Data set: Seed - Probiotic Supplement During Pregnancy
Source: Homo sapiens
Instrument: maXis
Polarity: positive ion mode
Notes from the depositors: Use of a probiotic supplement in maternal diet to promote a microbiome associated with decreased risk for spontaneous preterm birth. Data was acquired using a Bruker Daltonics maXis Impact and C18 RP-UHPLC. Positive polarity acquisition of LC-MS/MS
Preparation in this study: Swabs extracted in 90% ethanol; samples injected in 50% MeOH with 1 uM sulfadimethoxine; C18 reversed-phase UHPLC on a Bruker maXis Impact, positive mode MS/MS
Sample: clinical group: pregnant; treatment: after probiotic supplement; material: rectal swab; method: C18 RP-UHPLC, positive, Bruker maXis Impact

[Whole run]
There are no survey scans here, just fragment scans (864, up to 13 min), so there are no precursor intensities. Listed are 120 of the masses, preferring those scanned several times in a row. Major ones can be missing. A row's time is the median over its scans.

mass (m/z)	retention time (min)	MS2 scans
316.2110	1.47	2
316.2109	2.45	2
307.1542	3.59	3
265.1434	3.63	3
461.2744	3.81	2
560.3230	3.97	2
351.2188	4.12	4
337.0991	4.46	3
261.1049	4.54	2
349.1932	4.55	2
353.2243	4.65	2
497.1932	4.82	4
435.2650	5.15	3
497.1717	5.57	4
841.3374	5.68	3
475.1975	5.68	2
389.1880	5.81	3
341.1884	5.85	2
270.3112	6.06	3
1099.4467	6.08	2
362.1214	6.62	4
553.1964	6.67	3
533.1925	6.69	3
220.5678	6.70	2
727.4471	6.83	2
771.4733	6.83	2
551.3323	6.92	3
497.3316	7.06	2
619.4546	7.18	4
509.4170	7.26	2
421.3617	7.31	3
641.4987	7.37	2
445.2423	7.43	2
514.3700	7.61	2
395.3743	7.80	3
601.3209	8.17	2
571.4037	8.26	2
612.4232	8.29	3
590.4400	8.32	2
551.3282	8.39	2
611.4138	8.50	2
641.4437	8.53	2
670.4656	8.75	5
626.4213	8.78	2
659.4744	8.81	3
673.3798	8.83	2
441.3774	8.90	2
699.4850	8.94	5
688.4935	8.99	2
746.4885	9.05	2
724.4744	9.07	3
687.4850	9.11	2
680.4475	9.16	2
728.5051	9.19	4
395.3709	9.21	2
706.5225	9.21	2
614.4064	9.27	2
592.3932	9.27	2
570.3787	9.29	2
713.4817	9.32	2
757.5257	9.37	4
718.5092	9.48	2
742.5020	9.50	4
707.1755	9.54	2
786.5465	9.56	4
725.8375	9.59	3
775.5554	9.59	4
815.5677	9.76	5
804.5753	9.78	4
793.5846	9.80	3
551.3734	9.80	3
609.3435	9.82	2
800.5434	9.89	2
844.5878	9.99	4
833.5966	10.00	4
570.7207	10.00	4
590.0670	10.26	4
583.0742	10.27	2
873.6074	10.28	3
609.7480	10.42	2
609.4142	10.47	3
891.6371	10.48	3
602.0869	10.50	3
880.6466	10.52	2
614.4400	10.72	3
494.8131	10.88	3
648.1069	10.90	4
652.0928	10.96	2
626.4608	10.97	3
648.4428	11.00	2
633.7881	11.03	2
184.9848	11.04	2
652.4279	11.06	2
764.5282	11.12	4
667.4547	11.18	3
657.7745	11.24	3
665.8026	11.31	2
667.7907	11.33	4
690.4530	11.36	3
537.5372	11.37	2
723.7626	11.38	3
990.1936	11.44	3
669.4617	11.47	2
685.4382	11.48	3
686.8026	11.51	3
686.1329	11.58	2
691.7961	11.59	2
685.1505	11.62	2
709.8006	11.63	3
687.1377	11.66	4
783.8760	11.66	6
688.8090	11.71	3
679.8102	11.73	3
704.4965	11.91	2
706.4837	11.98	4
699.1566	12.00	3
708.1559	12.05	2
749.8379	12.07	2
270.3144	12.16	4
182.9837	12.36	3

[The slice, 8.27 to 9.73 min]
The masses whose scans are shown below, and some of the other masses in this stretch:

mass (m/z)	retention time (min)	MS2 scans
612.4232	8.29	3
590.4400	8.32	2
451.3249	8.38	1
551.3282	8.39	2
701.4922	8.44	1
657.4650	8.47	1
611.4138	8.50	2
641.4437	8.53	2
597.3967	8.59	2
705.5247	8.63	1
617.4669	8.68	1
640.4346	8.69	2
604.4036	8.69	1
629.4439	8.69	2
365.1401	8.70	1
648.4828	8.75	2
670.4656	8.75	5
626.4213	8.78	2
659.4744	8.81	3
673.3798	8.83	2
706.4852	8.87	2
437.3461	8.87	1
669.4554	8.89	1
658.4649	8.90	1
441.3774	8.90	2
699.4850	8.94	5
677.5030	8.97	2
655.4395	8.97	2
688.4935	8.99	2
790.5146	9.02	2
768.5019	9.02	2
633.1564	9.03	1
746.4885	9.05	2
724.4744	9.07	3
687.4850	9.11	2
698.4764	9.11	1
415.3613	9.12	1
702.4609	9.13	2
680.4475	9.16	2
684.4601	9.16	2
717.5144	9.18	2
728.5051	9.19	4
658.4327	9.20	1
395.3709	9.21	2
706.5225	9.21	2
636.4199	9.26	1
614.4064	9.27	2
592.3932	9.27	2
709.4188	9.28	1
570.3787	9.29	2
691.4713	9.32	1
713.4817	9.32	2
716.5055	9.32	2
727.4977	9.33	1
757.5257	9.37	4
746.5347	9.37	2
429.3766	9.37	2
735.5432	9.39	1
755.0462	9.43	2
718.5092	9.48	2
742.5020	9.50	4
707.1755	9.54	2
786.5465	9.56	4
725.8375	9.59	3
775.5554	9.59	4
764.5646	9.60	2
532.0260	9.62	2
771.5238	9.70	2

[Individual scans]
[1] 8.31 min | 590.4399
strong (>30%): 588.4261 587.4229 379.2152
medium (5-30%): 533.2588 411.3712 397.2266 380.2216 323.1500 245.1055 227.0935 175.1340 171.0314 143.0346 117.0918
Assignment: Tentative formulas, best first: C35H60NO6+, score 0.19.

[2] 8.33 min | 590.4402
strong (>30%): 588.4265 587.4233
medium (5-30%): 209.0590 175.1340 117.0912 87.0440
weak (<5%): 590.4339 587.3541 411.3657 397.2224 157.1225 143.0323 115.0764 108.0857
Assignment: Small ions: 87.0440 C4H7O2+. Tentative formulas, best first: C35H60NO6+, score 0.30.

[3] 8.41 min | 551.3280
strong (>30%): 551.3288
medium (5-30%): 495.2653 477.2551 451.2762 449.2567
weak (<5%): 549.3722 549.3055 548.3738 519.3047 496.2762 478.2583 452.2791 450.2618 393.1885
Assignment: Precursor loses CH4O to 519.3047, C4H8 to 495.2653.

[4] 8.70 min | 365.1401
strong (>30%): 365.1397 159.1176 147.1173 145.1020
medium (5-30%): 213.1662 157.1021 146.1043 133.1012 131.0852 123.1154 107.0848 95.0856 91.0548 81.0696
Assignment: Ion formula probably C22H21O5+.
Assigned peaks:
- m/z 365.1397 C22H21O5+ (precursor)
- m/z 159.1176 C12H15+
- m/z 157.1021 C12H13+
- m/z 147.1173 C11H15+
- m/z 145.1020 C11H13+
- m/z 133.1012 C10H13+
- m/z 131.0852 C10H11+
- m/z 107.0848 C8H11+
- m/z 95.0856 C7H11+
- m/z 91.0548 C7H7+
- m/z 81.0696 C6H9+

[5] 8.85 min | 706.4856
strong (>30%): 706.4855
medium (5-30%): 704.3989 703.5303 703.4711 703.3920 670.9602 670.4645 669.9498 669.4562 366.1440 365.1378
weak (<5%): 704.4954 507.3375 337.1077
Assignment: Ion formula probably C40H69NO7P+. A better scan would help confirm this.

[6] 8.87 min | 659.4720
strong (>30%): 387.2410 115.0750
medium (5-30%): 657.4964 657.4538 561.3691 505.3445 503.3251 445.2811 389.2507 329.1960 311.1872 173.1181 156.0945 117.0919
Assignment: Tentative formulas, best first: C36H67O10+, score 0.35.

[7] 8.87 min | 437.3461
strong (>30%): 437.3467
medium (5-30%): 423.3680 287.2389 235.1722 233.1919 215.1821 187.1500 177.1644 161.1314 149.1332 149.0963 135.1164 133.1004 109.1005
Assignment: Ion formula probably C30H45O2+.
Assigned peaks:
- m/z 437.3467 C30H45O2+ (precursor)
- m/z 287.2389 C20H31O+ (C10H14O lost)
- m/z 235.1722 C15H23O2+
- m/z 233.1919 C16H25O+
- m/z 215.1821 C16H23+
- m/z 187.1500 C14H19+
- m/z 177.1644 C13H21+
- m/z 161.1314 C12H17+
- m/z 149.1332 C11H17+
- m/z 149.0963 C10H13O+
- m/z 135.1164 C10H15+
- m/z 133.1004 C10H13+
- m/z 109.1005 C8H13+

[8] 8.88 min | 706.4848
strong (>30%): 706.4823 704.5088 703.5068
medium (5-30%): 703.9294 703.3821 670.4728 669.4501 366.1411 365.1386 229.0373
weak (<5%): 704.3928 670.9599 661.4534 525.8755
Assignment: Ion formula probably C40H69NO7P+. A better scan would help confirm this.

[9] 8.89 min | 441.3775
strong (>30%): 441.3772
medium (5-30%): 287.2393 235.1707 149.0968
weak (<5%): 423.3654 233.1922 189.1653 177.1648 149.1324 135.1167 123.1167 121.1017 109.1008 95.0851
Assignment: Likely 11-oxo-alpha-amyrin, CC1CCC2(C)CCC3(C)C(=CC(=O)C4C5(C)CCC(O)C(C)(C)C5CCC43C)C2C1C (C30H48O2, [M+H]+). Class: Prenol lipids.
Assigned peaks:
- m/z 441.3772 C30H49O2+ (precursor)
- m/z 423.3654 C30H47O+ (H2O lost)
- m/z 287.2393 C20H31O+ (C10H18O lost)
- m/z 235.1707 C15H23O2+
- m/z 233.1922 C16H25O+
- m/z 189.1653 C14H21+
- m/z 177.1648 C13H21+
- m/z 149.1324 C11H17+
- m/z 149.0968 C10H13O+
- m/z 135.1167 C10H15+
- m/z 123.1167 C9H15+
- m/z 121.1017 C9H13+
- m/z 109.1008 C8H13+
- m/z 95.0851 C7H11+
Ranked candidates for C30H48O2 [M+H]+:
- 11-oxo-alpha-amyrin, CC1CCC2(C)CCC3(C)C(=CC(=O)C4C5(C)CCC(O)C(C)(C)C5CCC43C)C2C1C, p=0.72
- 11-oxo-beta-amyrin, CC1(C)CCC2(C)CCC3(C)C(=CC(=O)C4C5(C)CCC(O)C(C)(C)C5CCC43C)C2C1, p=0.16
- something else, p=0.12

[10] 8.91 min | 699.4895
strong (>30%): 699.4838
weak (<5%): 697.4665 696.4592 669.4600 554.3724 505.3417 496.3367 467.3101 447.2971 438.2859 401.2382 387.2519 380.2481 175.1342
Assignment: Ion formula probably C40H68NaO8+. A better scan would help confirm this.

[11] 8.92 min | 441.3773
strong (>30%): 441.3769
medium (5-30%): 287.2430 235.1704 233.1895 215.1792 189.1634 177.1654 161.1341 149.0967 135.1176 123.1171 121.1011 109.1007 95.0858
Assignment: Composition C30H49O2+; not identified further. Class: Prenol lipids.
Assigned peaks:
- m/z 441.3769 C30H49O2+ (precursor)
- m/z 235.1704 C15H23O2+
- m/z 233.1895 C16H25O+
- m/z 215.1792 C16H23+
- m/z 189.1634 C14H21+
- m/z 177.1654 C13H21+
- m/z 161.1341 C12H17+
- m/z 149.0967 C10H13O+
- m/z 135.1176 C10H15+
- m/z 123.1171 C9H15+
- m/z 121.1011 C9H13+
- m/z 109.1007 C8H13+
- m/z 95.0858 C7H11+

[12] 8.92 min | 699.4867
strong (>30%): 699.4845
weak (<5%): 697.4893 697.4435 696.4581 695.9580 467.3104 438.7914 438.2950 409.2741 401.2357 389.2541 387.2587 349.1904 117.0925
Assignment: Ion formula probably C40H68NaO8+. A better scan would help confirm this.

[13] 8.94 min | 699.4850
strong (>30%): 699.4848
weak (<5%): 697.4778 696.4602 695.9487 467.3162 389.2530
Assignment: Ion formula probably C40H68NaO8+. A better scan would help confirm this.

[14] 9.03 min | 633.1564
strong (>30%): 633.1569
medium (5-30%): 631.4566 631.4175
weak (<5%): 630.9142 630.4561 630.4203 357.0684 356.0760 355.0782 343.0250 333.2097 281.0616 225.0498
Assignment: Likely siloxane background ion. A better scan would help confirm this.

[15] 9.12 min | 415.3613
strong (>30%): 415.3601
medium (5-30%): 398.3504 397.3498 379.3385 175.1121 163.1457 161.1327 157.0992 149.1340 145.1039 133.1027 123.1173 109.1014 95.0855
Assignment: Composition C28H47O2+; not identified further. A better scan would help confirm this.
Assigned peaks:
- m/z 415.3601 C28H47O2+ (precursor)
- m/z 397.3498 C28H45O+ (H2O lost)
- m/z 379.3385 C28H43+ (2 H2O lost)
- m/z 175.1121 C12H15O+
- m/z 161.1327 C12H17+
- m/z 149.1340 C11H17+
- m/z 133.1027 C10H13+
- m/z 123.1173 C9H15+
- m/z 109.1014 C8H13+
- m/z 95.0855 C7H11+
Ranked candidates for C28H46O2 [M+H]+:
- CC(C)C(C)C=CC(C)C1CCC2C3CC=C4CC(O)CCC4(C)C3CC(O)C12C, p=0.08
- 5alpha-ergosta-7,22-diene-3beta,5-diol, CC(C)C(C)C=CC(C)C1CCC2C3=CCC4(O)CC(O)CCC4(C)C3CCC21C, p=0.04
- CC(C)C(C)C=CC(C)C1CCC2C3CC(=O)C4CC(O)CCC4(C)C3CCC12C, p=0.04
- CC(C)CCCC(C)C1CCC2C3C(O)C=C4CC(=O)CC(C)C4(C)C3CCC12C, p=0.03
- something else, p=0.81

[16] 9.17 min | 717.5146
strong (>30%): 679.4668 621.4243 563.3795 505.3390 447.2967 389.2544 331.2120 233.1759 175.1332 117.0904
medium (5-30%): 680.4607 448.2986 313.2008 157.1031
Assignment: Tentative formulas, best first: C39H73O11+, score 0.08.

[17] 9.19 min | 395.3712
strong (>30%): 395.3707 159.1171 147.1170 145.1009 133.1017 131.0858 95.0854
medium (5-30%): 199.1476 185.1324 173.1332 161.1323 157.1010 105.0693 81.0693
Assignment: Ion formula probably C29H47+.
Assigned peaks:
- m/z 395.3707 C29H47+ (precursor)
- m/z 199.1476 C15H19+ (C14H28 lost)
- m/z 185.1324 C14H17+
- m/z 173.1332 C13H17+
- m/z 161.1323 C12H17+
- m/z 159.1171 C12H15+
- m/z 157.1010 C12H13+
- m/z 147.1170 C11H15+
- m/z 145.1009 C11H13+
- m/z 133.1017 C10H13+
- m/z 131.0858 C10H11+
- m/z 105.0693 C8H9+
- m/z 95.0854 C7H11+
- m/z 81.0693 C6H9+
Ranked candidates:
- Ikshusterol, CCC(CCC(C)C1CCC2C3C(O)C=C4CC(O)CCC4(C)C3CCC12C)C(C)C as [M+H-2H2O]+, p=0.19
- Stigmast-4-ene-3,6-diol, CCC(CCC(C)C1CCC2C3CC(O)C4=CC(O)CCC4(C)C3CCC12C)C(C)C as [M+H-2H2O]+, p=0.04
- CCC(CCC(C)C1CCC2C3C=CC4=CC=CCC4(C)C3CCC12C)C(C)C as [M+H]+, p=0.04
- something else, p=0.73

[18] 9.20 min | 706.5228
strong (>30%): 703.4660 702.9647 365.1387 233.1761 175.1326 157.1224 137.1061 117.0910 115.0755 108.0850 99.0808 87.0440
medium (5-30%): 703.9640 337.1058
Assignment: Small ions: 87.0440 C4H7O2+.

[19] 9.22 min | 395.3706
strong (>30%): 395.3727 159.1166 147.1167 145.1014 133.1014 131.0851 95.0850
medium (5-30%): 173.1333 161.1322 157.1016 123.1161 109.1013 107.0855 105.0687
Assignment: Ion C29H47+, likely [M+H-2H2O]+ of C29H50O2; structure open.
Assigned peaks:
- m/z 173.1333 C13H17+
- m/z 161.1322 C12H17+
- m/z 159.1166 C12H15+
- m/z 157.1016 C12H13+
- m/z 147.1167 C11H15+
- m/z 145.1014 C11H13+
- m/z 133.1014 C10H13+
- m/z 131.0851 C10H11+
- m/z 123.1161 C9H15+
- m/z 109.1013 C8H13+
- m/z 107.0855 C8H11+
- m/z 105.0687 C8H9+
- m/z 95.0850 C7H11+

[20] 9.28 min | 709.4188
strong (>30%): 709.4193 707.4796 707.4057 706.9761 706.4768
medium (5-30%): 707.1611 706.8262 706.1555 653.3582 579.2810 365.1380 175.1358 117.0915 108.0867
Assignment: Precursor loses C4H8 to 653.3582.

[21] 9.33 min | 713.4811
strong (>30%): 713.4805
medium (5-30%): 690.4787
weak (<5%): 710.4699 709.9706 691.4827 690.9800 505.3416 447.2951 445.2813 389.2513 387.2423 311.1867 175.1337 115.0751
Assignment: Not annotated.

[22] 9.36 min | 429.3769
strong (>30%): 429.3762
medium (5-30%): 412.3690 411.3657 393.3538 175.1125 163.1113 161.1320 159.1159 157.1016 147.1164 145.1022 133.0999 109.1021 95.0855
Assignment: [M+H]+ of C29H48O2; a weak lead is CCC(CCC(C)C1CCC2C3C(=O)C=C4CC(O)CCC4(C)C3CCC12C)C(C)C or something close to it. Class: Steroids and steroid derivatives.
Assigned peaks:
- m/z 429.3762 C29H49O2+ (precursor)
- m/z 411.3657 C29H47O+ (H2O lost)
- m/z 393.3538 C29H45+ (2 H2O lost)
- m/z 175.1125 C12H15O+
- m/z 163.1113 C11H15O+
- m/z 161.1320 C12H17+
- m/z 159.1159 C12H15+
- m/z 157.1016 C12H13+
- m/z 147.1164 C11H15+
- m/z 145.1022 C11H13+
- m/z 133.0999 C10H13+
- m/z 109.1021 C8H13+
- m/z 95.0855 C7H11+
Ranked candidates for C29H48O2 [M+H]+:
- CCC(CCC(C)C1CCC2C3C(=O)C=C4CC(O)CCC4(C)C3CCC12C)C(C)C, p=0.24
- 6alpha-hydroxystigmast-4-en-3-one, CCC(CCC(C)C1CCC2C3CC(O)C4=CC(=O)CCC4(C)C3CCC12C)C(C)C, p=0.10
- CCC(CCC(C)C1CCC2C3C(C=O)=C4CC(O)CCC4(C)C3CCC12C)C(C)C, p=0.05
- something else, p=0.61

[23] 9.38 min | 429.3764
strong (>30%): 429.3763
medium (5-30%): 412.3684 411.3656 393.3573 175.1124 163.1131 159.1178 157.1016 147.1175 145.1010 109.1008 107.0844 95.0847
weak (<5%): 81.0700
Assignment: [M+H]+ of C29H48O2; a weak lead is CCC(CCC(C)C1CCC2C3C(=O)C=C4CC(O)CCC4(C)C3CCC12C)C(C)C or something close to it. Class: Steroids and steroid derivatives.
Assigned peaks:
- m/z 429.3763 C29H49O2+ (precursor)
- m/z 411.3656 C29H47O+ (H2O lost)
- m/z 175.1124 C12H15O+
- m/z 163.1131 C11H15O+
- m/z 159.1178 C12H15+
- m/z 157.1016 C12H13+
- m/z 147.1175 C11H15+
- m/z 145.1010 C11H13+
- m/z 109.1008 C8H13+
- m/z 107.0844 C8H11+
- m/z 95.0847 C7H11+
- m/z 81.0700 C6H9+
Ranked candidates for C29H48O2 [M+H]+:
- CCC(CCC(C)C1CCC2C3C(=O)C=C4CC(O)CCC4(C)C3CCC12C)C(C)C, p=0.24
- 6alpha-hydroxystigmast-4-en-3-one, CCC(CCC(C)C1CCC2C3CC(O)C4=CC(=O)CCC4(C)C3CCC12C)C(C)C, p=0.10
- CCC(CCC(C)C1CCC2C3C(C=O)=C4CC(O)CCC4(C)C3CCC12C)C(C)C, p=0.05
- something else, p=0.61

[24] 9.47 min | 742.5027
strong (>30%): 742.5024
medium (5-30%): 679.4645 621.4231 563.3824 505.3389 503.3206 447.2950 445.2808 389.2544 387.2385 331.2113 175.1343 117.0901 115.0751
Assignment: Tentative formulas, best first: C40H73NO9P+, score 0.25.

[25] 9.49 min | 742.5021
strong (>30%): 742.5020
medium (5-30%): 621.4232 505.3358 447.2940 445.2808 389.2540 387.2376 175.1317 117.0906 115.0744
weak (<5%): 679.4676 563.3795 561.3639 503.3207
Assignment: Tentative formulas, best first: C40H73NO9P+, score 0.26.

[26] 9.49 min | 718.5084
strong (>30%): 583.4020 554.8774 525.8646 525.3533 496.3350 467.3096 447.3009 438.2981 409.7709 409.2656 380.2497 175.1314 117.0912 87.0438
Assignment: Small ions: 87.0438 C4H7O2+.

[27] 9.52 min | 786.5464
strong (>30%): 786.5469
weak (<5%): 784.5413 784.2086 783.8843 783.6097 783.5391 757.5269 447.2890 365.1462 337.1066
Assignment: Ion formula probably C44H78NNaO7P+. This ion alone may not settle the call.

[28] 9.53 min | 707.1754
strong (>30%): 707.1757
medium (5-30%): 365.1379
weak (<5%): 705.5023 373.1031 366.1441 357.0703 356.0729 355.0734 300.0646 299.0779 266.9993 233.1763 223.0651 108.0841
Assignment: Likely siloxane background ion. A better scan would help confirm this.

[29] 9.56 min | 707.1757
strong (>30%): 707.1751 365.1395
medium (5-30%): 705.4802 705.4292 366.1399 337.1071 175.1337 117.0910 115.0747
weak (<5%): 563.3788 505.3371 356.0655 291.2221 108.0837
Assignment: Likely siloxane background ion. A better scan would help confirm this.

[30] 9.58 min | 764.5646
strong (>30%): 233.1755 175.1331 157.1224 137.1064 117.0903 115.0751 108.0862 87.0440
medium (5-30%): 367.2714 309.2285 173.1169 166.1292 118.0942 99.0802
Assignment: Ion formula probably C44H79NO7P+. A better scan would help confirm this.
Assigned peaks:
- m/z 233.1755 C12H25O4+
- m/z 175.1331 C9H19O3+
- m/z 173.1169 C9H17O3+
- m/z 157.1224 C9H17O2+
- m/z 117.0903 C6H13O2+
- m/z 115.0751 C6H11O2+
- m/z 99.0802 C6H11O+
- m/z 87.0440 C4H7O2+

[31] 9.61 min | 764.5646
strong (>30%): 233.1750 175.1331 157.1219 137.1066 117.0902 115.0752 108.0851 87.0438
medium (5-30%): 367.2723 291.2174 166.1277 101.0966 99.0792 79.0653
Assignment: Ion formula probably C44H79NO7P+. A better scan would help confirm this.
Assigned peaks:
- m/z 233.1750 C12H25O4+
- m/z 175.1331 C9H19O3+
- m/z 157.1219 C9H17O2+
- m/z 117.0902 C6H13O2+
- m/z 115.0752 C6H11O2+
- m/z 101.0966 C6H13O+
- m/z 99.0792 C6H11O+
- m/z 87.0438 C4H7O2+

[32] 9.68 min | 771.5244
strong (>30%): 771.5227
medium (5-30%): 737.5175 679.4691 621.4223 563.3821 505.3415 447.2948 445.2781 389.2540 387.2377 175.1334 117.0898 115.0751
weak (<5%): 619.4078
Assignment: Unassigned.

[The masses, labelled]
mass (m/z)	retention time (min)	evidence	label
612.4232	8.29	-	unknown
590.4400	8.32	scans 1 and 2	unknown
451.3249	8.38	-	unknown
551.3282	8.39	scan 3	unknown
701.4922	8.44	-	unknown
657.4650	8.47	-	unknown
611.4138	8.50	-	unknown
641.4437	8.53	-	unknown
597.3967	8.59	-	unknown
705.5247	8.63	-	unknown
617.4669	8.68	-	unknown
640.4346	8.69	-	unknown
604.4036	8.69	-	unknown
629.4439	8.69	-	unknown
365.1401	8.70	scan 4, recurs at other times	tentatively C22H21O5+ (perhaps background, or a peak's tail)
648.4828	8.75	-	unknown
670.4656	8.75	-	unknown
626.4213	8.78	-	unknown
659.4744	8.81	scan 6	unknown
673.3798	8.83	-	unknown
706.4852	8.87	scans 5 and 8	tentatively C40H69NO7P+
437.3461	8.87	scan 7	tentatively C30H45O2+
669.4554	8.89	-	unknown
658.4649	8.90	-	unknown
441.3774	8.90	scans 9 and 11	likely 11-oxo-alpha-amyrin, C30H48O2 [M+H]+
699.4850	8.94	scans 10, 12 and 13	tentatively C40H68NaO8+
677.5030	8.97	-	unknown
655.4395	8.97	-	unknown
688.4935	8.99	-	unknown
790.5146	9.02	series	likely an ethoxylated polymer, in a series with steps of C2H4O
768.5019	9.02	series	likely an ethoxylated polymer, in a series with steps of C2H4O
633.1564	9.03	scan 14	probably a siloxane background ion
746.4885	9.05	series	likely an ethoxylated polymer, in a series with steps of C2H4O
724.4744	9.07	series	likely an ethoxylated polymer, in a series with steps of C2H4O
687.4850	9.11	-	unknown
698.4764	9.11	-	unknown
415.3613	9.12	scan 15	probably C28H47O2+
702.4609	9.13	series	likely an ethoxylated polymer, in a series with steps of C2H4O
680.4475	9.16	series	likely an ethoxylated polymer, in a series with steps of C2H4O
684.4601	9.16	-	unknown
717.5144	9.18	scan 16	unknown
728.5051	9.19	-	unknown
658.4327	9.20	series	likely an ethoxylated polymer, in a series with steps of C2H4O
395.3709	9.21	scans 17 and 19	probably C29H50O2 [M+H-2H2O]+
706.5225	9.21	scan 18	unknown
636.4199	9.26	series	likely an ethoxylated polymer, in a series with steps of C2H4O
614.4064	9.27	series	likely an ethoxylated polymer, in a series with steps of C2H4O
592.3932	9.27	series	likely an ethoxylated polymer, in a series with steps of C2H4O
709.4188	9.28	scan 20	unknown
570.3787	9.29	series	likely an ethoxylated polymer, in a series with steps of C2H4O
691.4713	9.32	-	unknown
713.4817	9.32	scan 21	unknown
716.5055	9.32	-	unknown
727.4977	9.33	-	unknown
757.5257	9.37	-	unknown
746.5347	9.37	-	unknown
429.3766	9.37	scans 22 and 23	tentatively CCC(CCC(C)C1CCC2C3C(=O)C=C4CC(O)CCC4(C)C3CCC12C)C(C)C or an isomer, C29H48O2 [M+H]+
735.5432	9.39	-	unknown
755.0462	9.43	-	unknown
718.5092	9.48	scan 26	unknown
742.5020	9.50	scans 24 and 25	unknown
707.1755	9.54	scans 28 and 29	probably a siloxane background ion
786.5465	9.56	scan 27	tentatively C44H78NNaO7P+
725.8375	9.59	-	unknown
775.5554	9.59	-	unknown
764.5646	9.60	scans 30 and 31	tentatively C44H79NO7P+
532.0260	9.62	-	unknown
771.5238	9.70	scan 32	unknown